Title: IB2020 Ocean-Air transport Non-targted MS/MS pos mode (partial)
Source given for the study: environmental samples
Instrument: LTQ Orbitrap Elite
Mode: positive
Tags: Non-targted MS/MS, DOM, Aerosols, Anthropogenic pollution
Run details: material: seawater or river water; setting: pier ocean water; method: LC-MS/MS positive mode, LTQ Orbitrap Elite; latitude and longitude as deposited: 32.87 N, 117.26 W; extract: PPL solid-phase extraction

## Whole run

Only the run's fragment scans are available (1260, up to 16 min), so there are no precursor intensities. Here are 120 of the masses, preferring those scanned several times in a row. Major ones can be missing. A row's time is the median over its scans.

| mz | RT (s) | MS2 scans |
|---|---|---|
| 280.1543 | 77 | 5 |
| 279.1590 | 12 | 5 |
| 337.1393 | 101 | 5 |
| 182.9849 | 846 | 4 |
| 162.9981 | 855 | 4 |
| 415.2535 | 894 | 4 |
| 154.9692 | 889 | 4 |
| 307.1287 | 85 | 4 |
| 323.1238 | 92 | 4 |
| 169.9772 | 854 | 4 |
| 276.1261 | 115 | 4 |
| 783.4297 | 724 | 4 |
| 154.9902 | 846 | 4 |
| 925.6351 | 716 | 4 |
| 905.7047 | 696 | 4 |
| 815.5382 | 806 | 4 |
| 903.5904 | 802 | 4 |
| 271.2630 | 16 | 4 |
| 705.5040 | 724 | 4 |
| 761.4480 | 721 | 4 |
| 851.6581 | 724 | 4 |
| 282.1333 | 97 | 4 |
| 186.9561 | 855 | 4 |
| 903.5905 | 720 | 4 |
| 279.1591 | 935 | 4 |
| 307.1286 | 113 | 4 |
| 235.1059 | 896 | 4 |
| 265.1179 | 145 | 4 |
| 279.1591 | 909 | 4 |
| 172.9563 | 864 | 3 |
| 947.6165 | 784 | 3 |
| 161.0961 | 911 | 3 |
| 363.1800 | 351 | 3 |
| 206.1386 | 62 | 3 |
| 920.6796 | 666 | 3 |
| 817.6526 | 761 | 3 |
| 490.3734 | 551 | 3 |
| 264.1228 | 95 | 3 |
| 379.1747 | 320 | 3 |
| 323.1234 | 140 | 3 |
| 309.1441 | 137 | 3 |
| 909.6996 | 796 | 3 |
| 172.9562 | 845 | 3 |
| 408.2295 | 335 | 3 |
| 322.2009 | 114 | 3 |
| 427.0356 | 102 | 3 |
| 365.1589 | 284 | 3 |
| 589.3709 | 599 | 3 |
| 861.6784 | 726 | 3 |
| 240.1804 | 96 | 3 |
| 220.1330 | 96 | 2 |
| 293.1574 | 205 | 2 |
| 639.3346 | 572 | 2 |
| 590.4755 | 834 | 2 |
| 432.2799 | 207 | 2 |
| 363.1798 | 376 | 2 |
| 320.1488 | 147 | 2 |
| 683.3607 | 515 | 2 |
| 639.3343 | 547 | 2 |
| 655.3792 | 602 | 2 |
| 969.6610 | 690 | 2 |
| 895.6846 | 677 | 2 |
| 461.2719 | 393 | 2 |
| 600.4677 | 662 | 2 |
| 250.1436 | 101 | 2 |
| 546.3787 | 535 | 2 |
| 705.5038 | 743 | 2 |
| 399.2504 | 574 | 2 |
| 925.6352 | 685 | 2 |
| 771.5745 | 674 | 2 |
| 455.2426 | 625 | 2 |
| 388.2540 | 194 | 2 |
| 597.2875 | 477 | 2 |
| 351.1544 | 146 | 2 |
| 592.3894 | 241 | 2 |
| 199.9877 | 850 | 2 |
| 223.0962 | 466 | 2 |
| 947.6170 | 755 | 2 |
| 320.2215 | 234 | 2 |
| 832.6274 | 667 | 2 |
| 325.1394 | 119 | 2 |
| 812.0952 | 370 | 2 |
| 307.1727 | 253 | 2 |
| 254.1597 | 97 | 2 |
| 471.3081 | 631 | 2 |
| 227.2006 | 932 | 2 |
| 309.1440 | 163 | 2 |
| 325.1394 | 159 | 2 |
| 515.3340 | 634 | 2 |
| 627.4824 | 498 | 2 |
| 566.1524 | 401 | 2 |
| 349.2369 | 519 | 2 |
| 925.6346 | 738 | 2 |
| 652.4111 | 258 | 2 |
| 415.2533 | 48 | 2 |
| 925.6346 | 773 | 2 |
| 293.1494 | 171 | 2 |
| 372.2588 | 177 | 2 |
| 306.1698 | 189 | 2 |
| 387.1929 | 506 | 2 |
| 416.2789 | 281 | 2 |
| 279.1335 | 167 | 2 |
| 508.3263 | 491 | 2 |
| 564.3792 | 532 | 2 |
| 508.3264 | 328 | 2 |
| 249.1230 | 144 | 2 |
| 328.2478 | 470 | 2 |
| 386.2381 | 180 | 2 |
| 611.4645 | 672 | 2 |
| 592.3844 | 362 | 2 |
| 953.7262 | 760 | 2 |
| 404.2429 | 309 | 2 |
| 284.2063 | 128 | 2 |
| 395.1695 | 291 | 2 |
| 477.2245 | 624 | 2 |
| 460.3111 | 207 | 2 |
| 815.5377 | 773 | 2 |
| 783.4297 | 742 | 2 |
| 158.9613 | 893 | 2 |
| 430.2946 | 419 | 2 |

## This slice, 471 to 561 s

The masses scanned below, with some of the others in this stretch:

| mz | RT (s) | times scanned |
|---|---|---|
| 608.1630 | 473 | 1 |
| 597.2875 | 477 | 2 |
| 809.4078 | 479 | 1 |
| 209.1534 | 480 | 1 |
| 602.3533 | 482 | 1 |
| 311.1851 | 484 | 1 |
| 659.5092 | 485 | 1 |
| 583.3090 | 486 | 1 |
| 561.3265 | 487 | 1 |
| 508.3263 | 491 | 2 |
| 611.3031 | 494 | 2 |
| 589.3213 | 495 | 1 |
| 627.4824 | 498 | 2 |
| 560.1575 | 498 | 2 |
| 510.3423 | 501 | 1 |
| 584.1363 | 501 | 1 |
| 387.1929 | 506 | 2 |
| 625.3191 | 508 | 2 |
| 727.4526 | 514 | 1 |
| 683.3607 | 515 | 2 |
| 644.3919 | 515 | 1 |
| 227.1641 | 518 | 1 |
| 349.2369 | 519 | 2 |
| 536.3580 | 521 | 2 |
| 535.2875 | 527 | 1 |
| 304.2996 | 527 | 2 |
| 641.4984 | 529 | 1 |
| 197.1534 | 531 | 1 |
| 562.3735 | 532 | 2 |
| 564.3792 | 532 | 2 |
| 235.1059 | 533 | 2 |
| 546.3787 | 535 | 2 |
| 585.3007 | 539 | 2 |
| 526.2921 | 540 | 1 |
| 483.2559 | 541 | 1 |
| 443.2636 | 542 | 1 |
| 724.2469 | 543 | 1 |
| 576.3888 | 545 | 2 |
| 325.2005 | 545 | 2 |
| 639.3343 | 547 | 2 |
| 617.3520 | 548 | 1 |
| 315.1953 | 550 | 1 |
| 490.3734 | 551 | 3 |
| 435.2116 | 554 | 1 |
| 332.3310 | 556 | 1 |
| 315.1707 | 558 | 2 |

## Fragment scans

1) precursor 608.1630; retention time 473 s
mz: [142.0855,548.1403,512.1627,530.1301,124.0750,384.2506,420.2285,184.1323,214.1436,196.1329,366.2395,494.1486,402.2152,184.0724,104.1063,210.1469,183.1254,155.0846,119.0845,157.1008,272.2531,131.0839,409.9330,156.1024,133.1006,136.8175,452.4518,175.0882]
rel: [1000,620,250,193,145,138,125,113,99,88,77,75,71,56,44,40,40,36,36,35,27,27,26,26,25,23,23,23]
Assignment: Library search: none. Formula: undetermined. Precursor loses C2H4O2 to 548.1403. Fragments with one fitting formula: 142.0855 C7H12NO2+, 124.0750 C7H10NO+.

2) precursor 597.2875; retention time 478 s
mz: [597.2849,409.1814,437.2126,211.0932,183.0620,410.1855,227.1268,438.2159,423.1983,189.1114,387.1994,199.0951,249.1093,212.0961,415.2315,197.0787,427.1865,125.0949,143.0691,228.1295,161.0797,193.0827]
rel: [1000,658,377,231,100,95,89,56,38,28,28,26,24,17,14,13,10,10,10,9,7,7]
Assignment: Best ion formula, uncertain: C28H46NaO12+.
Peak formulas, by exact mass: 183.0620 C7H12NaO4+; 189.1114 C9H17O4+; 211.0932 C9H16NaO4+; 227.1268 C12H19O4+; 387.1994 C19H31O8+; 409.1814 C19H30NaO8+; 423.1983 C22H31O8+; 437.2126 C21H34NaO8+; 597.2849 C28H46NaO12+ precursor

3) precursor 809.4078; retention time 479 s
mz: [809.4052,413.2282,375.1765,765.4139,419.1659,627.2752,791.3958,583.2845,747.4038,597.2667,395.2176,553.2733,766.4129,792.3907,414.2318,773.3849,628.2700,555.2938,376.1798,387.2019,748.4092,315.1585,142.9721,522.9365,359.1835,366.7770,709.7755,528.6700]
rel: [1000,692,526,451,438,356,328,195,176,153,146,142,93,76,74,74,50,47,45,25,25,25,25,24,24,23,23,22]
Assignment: Best ion formula, uncertain: C43H62NaO13+.
Peak formulas, by exact mass: 375.1765 C19H28NaO6+; 395.2176 C23H32NaO4+; 413.2282 C23H34NaO5+; 419.1659 C20H28NaO8+; 553.2733 C30H42NaO8+; 555.2938 C32H43O8+; 583.2845 C31H44NaO9+; 597.2667 C33H41O10+; 747.4038 C42H60NaO10+ (CH2O3 lost); 765.4139 C42H62NaO11+ (CO2 lost); 791.3958 C43H60NaO12+ (H2O lost); 809.4052 C43H62NaO13+ precursor

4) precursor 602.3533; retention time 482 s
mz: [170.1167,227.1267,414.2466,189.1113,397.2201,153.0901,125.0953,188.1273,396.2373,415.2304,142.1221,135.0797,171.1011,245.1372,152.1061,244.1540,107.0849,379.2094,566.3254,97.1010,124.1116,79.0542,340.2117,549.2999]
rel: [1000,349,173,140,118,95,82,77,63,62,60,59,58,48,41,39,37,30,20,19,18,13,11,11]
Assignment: Best ion formula, uncertain: C30H52NO11+.
Peak formulas, by exact mass: 125.0953 C8H13O+; 135.0797 C9H11O+; 142.1221 C8H16NO+; 152.1061 C9H14NO+; 153.0901 C9H13O2+; 170.1167 C9H16NO2+; 171.1011 C9H15O3+; 188.1273 C9H18NO3+; 189.1113 C9H17O4+; 227.1267 C12H19O4+; 245.1372 C12H21O5+; 396.2373 C21H34NO6+; 397.2201 C21H33O7+; 414.2466 C21H36NO7+; 415.2304 C21H35O8+

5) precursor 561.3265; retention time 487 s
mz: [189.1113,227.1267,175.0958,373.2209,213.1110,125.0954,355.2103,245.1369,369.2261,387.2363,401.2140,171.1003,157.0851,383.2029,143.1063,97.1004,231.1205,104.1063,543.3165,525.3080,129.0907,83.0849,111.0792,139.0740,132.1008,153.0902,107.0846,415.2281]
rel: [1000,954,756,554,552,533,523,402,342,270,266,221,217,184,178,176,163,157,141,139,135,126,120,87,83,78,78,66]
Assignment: Best ion formula, uncertain: C28H49O11+.
Peak formulas, by exact mass: 83.0849 C6H11+; 97.1004 C7H13+; 107.0846 C8H11+; 111.0792 C7H11O+; 125.0954 C8H13O+; 129.0907 C7H13O2+; 139.0740 C8H11O2+; 143.1063 C8H15O2+; 153.0902 C9H13O2+; 157.0851 C8H13O3+; 171.1003 C9H15O3+; 175.0958 C8H15O4+; 189.1113 C9H17O4+; 213.1110 C11H17O4+; 227.1267 C12H19O4+; 245.1369 C12H21O5+; 355.2103 C19H31O6+; 369.2261 C20H33O6+; 373.2209 C19H33O7+; 387.2363 C20H35O7+; 401.2140 C20H33O8+

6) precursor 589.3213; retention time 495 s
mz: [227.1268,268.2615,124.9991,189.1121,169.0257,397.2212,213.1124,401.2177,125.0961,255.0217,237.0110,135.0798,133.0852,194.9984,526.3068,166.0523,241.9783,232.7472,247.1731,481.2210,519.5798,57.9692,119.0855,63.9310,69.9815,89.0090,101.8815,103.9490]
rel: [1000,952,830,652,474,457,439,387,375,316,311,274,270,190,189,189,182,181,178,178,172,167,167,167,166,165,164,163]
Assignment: Ion formula C29H49O12+; adduct and structure open. Another ion of the same compound would help confirm this.

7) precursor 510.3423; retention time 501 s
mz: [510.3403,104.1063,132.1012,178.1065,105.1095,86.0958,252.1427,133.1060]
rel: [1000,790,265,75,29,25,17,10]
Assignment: Ion formula C28H48NO7+; adduct and structure open. Class: Fatty Acyls.
Peak formulas, by exact mass: 104.1063 C5H14NO+; 132.1012 C6H14NO2+; 178.1065 C7H16NO4+; 510.3403 C28H48NO7+ precursor

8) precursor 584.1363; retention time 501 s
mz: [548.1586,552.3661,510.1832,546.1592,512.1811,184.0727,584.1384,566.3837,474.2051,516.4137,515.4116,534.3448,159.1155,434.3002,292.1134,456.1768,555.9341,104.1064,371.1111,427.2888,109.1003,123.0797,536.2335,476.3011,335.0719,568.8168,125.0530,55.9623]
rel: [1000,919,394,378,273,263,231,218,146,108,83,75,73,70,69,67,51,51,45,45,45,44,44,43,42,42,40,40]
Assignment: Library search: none. Formula: undetermined. Precursor loses HCl to 548.1586. Fragments with one fitting formula: 159.1155 C12H15+, 104.1064 C5H14NO+.

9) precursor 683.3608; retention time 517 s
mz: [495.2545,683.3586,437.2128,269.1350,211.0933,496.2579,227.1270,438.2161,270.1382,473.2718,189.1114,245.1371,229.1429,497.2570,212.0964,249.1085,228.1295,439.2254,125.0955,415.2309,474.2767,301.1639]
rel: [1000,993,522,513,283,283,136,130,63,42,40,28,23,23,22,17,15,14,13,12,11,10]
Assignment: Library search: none. Formula: undetermined.

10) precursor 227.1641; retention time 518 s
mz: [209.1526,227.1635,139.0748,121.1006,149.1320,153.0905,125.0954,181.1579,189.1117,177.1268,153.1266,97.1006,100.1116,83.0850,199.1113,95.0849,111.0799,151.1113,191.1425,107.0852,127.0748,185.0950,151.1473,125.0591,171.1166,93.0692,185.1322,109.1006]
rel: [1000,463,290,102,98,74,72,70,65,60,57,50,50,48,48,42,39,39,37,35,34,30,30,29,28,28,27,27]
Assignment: Ion formula C13H23O3+; adduct and structure open.
Peak formulas, by exact mass: 83.0850 C6H11+; 95.0849 C7H11+; 97.1006 C7H13+; 121.1006 C9H13+; 125.0954 C8H13O+; 139.0748 C8H11O2+ (C5H12O lost); 149.1320 C11H17+ (C2H6O3 lost); 153.0905 C9H13O2+ (C4H10O lost); 153.1266 C10H17O+ (C3H6O2 lost); 177.1268 C12H17O+; 181.1579 C12H21O+ (CH2O2 lost); 209.1526 C13H21O2+ (H2O lost); 227.1635 C13H23O3+ precursor

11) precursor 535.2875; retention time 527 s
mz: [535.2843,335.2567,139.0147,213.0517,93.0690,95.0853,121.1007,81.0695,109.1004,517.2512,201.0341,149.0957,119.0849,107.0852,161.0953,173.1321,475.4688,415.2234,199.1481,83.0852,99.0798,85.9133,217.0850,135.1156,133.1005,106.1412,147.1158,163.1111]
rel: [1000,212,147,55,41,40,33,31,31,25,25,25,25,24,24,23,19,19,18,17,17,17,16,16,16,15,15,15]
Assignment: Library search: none. Formula: undetermined. Fragments with one fitting formula: 173.1321 C13H17+, 163.1111 C11H15O+, 149.0957 C10H13O+, 147.1158 C11H15+, 133.1005 C10H13+, 121.1007 C9H13+, 119.0849 C9H11+, 109.1004 C8H13+, 107.0852 C8H11+, 99.0798 C6H11O+, 95.0853 C7H11+, 93.0690 C7H9+, 83.0852 C6H11+, 81.0695 C6H9+.

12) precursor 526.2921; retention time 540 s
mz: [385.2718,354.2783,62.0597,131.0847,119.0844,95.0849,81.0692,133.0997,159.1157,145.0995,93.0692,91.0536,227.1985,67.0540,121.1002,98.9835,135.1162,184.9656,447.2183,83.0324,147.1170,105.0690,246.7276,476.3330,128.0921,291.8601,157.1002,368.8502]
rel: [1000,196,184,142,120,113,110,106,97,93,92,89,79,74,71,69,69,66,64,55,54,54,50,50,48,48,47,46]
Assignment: lysophosphatidylethanolamine; LPE 22:6; C27H44NO7P; [M+H]+. Double-bond position and branching are not determined.
Peak formulas, by exact mass: 62.0597 C2H8NO+; 67.0540 C5H7+; 81.0692 C6H9+; 91.0536 C7H7+; 93.0692 C7H9+; 95.0849 C7H11+; 98.9835 H4O4P+; 105.0690 C8H9+; 119.0844 C9H11+; 121.1002 C9H13+; 131.0847 C10H11+; 133.0997 C10H13+; 135.1162 C10H15+; 145.0995 C11H13+; 147.1170 C11H15+; 157.1002 C12H13+; 159.1157 C12H15+; 227.1985 C14H27O2+; 354.2783 C24H36NO+; 385.2718 C25H37O3+

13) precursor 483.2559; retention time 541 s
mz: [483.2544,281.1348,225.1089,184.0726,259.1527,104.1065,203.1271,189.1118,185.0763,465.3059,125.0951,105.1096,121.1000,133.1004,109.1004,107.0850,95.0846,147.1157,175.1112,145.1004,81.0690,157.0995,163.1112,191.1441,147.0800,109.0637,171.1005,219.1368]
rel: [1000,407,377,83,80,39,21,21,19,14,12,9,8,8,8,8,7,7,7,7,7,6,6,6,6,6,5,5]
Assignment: Ion C23H40NaO9+, likely [M+Na]+ of C23H40O9; structure open.
Peak formulas, by exact mass: 189.1118 C9H17O4+; 203.1271 C10H19O4+; 225.1089 C10H18NaO4+; 259.1527 C13H23O5+; 281.1348 C13H22NaO5+; 483.2544 C23H40NaO9+ precursor

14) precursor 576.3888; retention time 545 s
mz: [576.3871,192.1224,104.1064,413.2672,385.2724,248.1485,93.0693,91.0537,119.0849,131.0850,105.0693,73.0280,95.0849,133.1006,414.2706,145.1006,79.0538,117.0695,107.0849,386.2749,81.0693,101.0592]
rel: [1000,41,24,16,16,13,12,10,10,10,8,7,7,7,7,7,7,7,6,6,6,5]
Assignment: Best ion formula, uncertain: C33H54NO7+.
Peak formulas, by exact mass: 73.0280 C3H5O2+; 79.0538 C6H7+; 81.0693 C6H9+; 91.0537 C7H7+; 93.0693 C7H9+; 95.0849 C7H11+; 101.0592 C5H9O2+; 104.1064 C5H14NO+; 105.0693 C8H9+; 107.0849 C8H11+; 117.0695 C9H9+; 119.0849 C9H11+; 131.0850 C10H11+; 133.1006 C10H13+; 145.1006 C11H13+; 192.1224 C8H18NO4+; 248.1485 C11H22NO5+; 385.2724 C25H37O3+; 413.2672 C26H37O4+; 576.3871 C33H54NO7+ precursor

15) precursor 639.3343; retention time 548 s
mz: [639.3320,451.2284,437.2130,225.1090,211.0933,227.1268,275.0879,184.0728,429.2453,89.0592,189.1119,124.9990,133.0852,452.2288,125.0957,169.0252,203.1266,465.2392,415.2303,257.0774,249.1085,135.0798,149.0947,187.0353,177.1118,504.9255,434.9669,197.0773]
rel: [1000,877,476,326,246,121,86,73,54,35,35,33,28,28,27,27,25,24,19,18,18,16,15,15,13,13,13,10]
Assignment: Ion C31H52NaO12+, likely [M+Na]+ of C31H52O12; structure open. Class: Glycerolipids.
Peak formulas, by exact mass: 89.0592 C4H9O2+; 211.0933 C9H16NaO4+; 225.1090 C10H18NaO4+; 227.1268 C12H19O4+; 275.0879 C13H16NaO5+; 429.2453 C22H37O8+; 437.2130 C21H34NaO8+; 451.2284 C22H36NaO8+; 639.3320 C31H52NaO12+ precursor

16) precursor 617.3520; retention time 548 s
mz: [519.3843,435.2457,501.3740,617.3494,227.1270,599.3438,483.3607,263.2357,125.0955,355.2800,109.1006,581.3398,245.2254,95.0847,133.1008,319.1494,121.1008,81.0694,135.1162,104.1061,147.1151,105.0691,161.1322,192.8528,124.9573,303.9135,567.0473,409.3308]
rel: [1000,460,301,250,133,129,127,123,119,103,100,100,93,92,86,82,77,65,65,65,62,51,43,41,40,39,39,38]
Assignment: Appears at about the same time as scan 15, and the two masses fit one molecule, C31H52O12, as [M+Na]+ there and [M+H]+ here. That would make the ion C31H53O12+.

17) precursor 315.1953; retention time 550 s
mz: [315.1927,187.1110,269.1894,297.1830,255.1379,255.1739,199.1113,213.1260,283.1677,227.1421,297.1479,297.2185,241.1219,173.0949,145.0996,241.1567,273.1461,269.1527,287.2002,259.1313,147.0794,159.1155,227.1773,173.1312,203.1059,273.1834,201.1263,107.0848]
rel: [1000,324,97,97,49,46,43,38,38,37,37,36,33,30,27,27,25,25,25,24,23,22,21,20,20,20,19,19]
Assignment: Ion formula C20H27O3+; adduct and structure open. Class: Prenol lipids.
Peak formulas, by exact mass: 107.0848 C8H11+; 145.0996 C11H13+; 147.0794 C10H11O+; 159.1155 C12H15+; 173.0949 C12H13O+; 173.1312 C13H17+; 187.1110 C13H15O+; 199.1113 C14H15O+; 201.1263 C14H17O+; 203.1059 C13H15O2+; 213.1260 C15H17O+; 227.1421 C16H19O+ (C4H8O2 lost); 227.1773 C17H23+ (C3H4O3 lost); 241.1219 C16H17O2+ (C4H10O lost); 241.1567 C17H21O+ (C3H6O2 lost); 255.1739 C18H23O+ (C2H4O2 lost); 259.1313 C16H19O3+ (C4H8 lost); 269.1527 C18H21O2+ (C2H6O lost); 269.1894 C19H25O+ (CH2O2 lost); 273.1461 C17H21O3+ (C3H6 lost); 273.1834 C18H25O2+ (C2H2O lost); 283.1677 C19H23O2+ (CH4O lost); 297.1830 C20H25O2+ (H2O lost); 315.1927 C20H27O3+ precursor

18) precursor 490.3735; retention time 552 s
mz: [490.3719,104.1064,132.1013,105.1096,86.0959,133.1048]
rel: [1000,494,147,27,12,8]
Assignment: [M+H]+ of C26H51NO7; probably LDGCC 16:0, CCCCCCCCCCCCCCCC(=O)OCC(O)COC(OCC[N+](C)(C)C)C(=O)[O-] or a near isomer.
Peak formulas, by exact mass: 104.1064 C5H14NO+; 132.1013 C6H14NO2+; 490.3719 C26H52NO7+ precursor

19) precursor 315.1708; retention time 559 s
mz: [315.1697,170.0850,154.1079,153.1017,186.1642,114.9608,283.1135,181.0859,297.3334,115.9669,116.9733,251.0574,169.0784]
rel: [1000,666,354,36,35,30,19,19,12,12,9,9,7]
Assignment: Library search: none. Formula: undetermined. Fragments with one fitting formula: 154.1079 C6H12N5+, 153.1017 C8H13N2O+.

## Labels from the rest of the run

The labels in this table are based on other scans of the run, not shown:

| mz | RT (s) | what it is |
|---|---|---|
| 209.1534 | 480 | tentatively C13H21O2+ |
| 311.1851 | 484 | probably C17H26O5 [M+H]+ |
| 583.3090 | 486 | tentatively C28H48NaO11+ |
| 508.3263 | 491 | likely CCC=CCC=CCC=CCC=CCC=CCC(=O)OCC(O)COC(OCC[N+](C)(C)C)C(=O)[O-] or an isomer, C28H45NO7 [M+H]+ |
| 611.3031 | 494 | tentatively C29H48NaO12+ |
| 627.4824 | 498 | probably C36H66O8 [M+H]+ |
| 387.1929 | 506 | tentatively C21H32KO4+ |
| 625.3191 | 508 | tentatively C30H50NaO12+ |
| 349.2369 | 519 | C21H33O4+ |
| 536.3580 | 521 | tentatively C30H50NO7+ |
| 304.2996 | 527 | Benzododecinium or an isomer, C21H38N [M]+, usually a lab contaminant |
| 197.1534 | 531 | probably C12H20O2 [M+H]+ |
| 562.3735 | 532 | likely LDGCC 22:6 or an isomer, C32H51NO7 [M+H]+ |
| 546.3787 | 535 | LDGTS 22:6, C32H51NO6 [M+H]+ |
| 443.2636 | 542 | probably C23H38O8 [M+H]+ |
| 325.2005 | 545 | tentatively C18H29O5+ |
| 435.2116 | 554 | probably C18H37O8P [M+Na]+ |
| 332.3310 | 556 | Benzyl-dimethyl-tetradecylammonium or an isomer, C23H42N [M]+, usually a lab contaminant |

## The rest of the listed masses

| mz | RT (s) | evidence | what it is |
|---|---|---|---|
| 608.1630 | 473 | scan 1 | no label |
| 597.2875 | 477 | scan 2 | tentatively C28H46NaO12+ |
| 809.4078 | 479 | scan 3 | tentatively C43H62NaO13+ |
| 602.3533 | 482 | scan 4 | tentatively C30H52NO11+ |
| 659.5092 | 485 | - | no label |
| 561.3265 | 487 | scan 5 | tentatively C28H49O11+ |
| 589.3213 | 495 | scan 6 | probably C29H49O12+ |
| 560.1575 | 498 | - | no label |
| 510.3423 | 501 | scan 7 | C28H48NO7+ |
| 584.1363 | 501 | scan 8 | no label |
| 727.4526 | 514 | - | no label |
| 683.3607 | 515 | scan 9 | no label |
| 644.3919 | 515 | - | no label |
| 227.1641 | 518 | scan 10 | C13H23O3+ |
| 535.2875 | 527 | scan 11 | no label |
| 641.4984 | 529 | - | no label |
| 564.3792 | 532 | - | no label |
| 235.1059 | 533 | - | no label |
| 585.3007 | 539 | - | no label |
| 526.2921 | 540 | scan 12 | LPE 22:6, C27H44NO7P [M+H]+ |
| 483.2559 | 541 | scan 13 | probably C23H40O9 [M+Na]+ |
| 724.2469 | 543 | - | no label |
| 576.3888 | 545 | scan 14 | tentatively C33H54NO7+ |
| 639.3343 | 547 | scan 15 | probably C31H52O12 [M+Na]+ |
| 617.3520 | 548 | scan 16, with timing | probably [M+H]+ of the molecule that gives 639.3343 (C31H52O12) |
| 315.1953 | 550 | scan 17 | C20H27O3+ |
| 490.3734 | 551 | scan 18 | likely LDGCC 16:0 or an isomer, C26H51NO7 [M+H]+ |
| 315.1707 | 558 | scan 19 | no label |

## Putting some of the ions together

- At 547 s, 2 masses probably come from one molecule, C31H52O12: 639.3343 [M+Na]+ and 617.3520 [M+H]+.